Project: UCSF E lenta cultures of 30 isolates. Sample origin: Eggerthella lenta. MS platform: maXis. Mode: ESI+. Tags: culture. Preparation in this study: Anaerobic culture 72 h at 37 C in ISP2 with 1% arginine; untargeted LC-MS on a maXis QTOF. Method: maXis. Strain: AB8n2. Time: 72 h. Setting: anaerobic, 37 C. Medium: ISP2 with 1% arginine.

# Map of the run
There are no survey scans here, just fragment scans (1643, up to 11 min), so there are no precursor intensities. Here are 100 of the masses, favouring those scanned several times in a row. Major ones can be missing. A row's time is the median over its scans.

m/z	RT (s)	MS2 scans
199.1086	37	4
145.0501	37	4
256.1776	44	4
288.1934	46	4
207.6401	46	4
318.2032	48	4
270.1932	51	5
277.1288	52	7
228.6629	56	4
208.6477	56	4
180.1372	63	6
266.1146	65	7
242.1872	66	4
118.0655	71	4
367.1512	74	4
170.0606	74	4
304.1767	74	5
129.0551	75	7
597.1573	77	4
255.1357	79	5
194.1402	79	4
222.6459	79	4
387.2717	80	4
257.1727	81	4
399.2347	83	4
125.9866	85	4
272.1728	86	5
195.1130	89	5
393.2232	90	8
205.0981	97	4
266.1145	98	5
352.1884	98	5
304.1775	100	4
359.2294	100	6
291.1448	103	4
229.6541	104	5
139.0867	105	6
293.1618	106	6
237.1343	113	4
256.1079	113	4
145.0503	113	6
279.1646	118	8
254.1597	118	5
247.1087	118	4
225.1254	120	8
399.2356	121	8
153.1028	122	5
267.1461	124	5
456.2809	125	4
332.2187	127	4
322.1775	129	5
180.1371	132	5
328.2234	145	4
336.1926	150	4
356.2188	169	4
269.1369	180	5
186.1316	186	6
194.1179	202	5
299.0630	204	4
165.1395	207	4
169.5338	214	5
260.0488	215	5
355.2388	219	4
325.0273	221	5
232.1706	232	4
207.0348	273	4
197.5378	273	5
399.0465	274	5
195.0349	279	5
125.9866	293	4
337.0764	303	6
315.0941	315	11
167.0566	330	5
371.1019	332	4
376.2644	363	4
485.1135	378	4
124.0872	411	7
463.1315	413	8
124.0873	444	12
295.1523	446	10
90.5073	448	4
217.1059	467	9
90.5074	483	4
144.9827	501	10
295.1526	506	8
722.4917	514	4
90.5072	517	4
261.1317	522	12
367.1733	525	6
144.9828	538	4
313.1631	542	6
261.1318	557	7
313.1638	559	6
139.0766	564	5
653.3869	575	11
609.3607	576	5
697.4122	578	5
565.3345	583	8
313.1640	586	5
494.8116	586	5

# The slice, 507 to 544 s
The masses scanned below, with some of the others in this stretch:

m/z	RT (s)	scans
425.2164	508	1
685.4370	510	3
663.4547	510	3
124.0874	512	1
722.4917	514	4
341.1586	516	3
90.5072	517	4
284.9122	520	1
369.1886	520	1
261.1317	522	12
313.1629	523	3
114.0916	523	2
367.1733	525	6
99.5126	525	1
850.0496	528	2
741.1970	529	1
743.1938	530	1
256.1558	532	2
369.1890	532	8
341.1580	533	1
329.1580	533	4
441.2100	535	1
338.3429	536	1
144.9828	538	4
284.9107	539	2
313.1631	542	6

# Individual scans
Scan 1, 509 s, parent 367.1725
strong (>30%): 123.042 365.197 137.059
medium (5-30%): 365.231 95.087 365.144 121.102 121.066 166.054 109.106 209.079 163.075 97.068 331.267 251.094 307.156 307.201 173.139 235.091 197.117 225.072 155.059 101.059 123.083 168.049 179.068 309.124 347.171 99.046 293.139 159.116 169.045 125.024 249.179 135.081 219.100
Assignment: Tentative composition C17H28NaO7+. The call may need more than this one scan.

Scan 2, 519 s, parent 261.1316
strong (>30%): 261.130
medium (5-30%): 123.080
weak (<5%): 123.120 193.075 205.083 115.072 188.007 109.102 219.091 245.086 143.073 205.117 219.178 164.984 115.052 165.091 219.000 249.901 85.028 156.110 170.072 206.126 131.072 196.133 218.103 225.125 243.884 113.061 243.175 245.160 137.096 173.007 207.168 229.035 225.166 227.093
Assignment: Possibly a dimer of the ion at 131.072. Small ions: 109.102 C8H13+, 85.028 C4H5O2+.

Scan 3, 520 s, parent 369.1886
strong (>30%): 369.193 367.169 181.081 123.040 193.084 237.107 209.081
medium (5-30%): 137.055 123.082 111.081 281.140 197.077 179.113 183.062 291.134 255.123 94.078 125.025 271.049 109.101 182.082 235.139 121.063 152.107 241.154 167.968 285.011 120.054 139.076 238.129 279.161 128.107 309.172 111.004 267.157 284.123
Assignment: Small ions: 139.076 C8H11O2+, 109.101 C8H13+.

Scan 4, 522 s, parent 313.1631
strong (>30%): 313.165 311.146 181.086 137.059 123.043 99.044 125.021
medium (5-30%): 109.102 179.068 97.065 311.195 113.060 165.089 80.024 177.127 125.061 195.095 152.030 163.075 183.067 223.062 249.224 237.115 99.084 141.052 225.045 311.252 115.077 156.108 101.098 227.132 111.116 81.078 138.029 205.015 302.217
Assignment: Tentative composition C14H26NaO6+. The call may need more than this one scan.

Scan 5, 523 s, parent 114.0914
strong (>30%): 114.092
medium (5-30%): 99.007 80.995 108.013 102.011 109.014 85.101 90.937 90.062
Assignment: Tentative composition C6H12NO+.

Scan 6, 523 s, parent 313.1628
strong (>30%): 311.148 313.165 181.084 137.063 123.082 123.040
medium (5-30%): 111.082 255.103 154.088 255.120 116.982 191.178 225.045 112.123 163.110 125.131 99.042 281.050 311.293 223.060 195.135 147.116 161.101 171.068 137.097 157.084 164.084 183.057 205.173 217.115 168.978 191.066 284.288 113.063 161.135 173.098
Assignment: Small ions: 147.116 C11H15+, 137.097 C9H13O+.

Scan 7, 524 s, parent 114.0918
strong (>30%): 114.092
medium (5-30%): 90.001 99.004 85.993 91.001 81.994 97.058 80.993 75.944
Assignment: Tentative composition C6H12NO+.

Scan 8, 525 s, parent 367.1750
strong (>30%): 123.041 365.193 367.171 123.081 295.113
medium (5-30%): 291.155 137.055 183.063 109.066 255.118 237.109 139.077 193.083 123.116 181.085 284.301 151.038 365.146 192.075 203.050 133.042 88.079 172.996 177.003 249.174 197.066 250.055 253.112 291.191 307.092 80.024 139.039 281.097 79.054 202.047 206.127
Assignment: Small ions: 109.066 C7H9O+, 80.024 C3H2N3+, 79.054 C6H7+.

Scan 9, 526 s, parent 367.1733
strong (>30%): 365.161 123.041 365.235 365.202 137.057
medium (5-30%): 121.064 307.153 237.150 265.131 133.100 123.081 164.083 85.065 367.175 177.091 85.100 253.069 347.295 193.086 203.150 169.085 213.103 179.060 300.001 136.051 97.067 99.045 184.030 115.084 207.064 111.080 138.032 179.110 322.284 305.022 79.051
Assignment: Precursor loses C2H4O2 to 307.153. Small ions: 99.045 C5H7O2+, 85.065 C5H9O+.

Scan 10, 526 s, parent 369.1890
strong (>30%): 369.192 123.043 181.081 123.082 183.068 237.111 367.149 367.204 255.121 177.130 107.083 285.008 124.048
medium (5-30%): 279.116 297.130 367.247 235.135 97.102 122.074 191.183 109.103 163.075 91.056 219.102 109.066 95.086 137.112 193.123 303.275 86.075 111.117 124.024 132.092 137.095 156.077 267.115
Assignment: Small ions: 111.117 C8H15+, 97.102 C7H13+, 95.086 C7H11+.

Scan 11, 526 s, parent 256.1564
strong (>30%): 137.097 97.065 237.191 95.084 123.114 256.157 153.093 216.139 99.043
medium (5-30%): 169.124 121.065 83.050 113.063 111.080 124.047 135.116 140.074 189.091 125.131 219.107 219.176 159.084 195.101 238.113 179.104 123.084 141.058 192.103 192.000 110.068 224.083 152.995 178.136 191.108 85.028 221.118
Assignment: Tentative composition C13H22NO4+. This scan alone may not settle the call.

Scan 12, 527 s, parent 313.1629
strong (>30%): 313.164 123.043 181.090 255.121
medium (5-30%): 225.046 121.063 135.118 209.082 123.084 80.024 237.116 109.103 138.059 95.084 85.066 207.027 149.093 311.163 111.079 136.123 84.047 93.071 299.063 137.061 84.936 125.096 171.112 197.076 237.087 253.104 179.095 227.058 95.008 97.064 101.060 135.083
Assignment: Tentative composition C14H26NaO6+. The call may need more than this one scan.

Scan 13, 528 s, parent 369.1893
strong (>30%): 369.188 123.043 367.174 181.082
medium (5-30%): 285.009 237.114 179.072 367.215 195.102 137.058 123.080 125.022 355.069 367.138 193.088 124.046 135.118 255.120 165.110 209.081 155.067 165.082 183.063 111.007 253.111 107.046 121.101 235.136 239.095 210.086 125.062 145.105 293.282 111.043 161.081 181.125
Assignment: Small ions: 135.118 C10H15+, 121.101 C9H13+.

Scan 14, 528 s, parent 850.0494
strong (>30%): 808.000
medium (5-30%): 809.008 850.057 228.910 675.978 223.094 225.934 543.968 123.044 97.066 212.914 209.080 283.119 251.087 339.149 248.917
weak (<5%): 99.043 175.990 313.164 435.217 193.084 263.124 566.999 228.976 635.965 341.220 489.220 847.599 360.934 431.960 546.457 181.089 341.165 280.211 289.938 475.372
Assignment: Precursor loses C3H6 to 808.000. Small ions: 97.066 C6H9O+.

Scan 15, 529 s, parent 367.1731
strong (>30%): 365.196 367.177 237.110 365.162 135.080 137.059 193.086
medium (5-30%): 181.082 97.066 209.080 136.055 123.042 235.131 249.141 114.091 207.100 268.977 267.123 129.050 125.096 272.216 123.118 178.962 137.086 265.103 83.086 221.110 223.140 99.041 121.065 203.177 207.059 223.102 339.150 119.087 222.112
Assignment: Precursor loses C5H8O4 to 235.131. Small ions: 123.118 C9H15+, 121.065 C8H9O+, 97.066 C6H9O+, 83.086 C6H11+.

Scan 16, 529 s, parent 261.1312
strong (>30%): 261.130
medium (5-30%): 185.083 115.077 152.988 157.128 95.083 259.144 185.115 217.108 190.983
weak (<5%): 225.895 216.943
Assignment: Tentative composition C10H22NaO6+.

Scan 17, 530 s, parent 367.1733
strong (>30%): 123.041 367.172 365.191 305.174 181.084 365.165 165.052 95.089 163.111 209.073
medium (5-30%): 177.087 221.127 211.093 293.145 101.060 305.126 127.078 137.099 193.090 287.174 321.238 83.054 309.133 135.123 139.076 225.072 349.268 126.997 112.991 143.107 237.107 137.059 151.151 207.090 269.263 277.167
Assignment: Tentative composition C17H28NaO7+. The call may need more than this one scan.

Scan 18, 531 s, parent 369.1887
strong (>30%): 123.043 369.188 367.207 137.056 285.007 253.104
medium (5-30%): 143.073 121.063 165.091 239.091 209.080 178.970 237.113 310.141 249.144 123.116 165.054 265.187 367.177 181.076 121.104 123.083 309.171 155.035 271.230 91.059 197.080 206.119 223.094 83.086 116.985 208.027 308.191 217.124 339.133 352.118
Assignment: Small ions: 155.035 C7H7O4+, 83.086 C6H11+.

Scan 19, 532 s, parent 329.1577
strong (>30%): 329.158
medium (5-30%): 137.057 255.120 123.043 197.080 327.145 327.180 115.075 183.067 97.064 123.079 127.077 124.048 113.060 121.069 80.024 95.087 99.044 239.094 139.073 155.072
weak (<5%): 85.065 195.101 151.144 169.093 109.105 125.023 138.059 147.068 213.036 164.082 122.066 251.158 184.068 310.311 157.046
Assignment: Tentative composition C14H26NaO7+. Another ion of the same compound would help confirm this.

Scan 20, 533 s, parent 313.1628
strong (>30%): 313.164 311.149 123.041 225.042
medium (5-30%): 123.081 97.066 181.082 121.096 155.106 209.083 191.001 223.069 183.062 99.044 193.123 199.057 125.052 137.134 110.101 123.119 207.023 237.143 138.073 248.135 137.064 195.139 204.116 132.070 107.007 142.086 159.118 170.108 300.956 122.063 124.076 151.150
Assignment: Small ions: 159.118 C12H15+, 124.076 C7H10NO+, 123.081 C8H11O+, 97.066 C6H9O+.

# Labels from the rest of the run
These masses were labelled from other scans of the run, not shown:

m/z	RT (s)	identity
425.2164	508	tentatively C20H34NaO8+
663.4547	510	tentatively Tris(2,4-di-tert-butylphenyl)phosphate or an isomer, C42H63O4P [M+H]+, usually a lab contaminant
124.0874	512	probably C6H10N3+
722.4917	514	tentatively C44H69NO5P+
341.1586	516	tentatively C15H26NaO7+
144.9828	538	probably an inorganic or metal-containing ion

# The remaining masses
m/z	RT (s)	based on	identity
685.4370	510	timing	probably [M+Na]+ of the molecule that gives 663.4547 (tentatively Tris(2,4-di-tert-butylphenyl)phosphate or an isomer), usually a lab contaminant
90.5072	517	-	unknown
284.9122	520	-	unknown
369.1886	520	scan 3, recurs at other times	unknown (perhaps background, or a peak's tail)
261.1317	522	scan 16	tentatively C10H22NaO6+
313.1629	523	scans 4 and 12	tentatively C14H26NaO6+
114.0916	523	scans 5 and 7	tentatively C6H12NO+
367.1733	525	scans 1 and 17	tentatively C17H28NaO7+
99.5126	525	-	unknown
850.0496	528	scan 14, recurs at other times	unknown (perhaps background, or a peak's tail)
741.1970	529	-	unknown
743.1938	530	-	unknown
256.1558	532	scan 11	tentatively C13H22NO4+
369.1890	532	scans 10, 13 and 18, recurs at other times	unknown (perhaps background, or a peak's tail)
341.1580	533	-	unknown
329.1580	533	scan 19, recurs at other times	tentatively C14H26NaO7+ (perhaps background, or a peak's tail)
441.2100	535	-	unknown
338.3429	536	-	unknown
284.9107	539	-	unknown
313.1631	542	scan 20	unknown

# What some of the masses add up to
- At 510 s, 2 masses probably come from one molecule, tentatively Tris(2,4-di-tert-butylphenyl)phosphate or an isomer (C42H63O4P), usually a lab contaminant: 663.4547 [M+H]+ and 685.4370 [M+Na]+.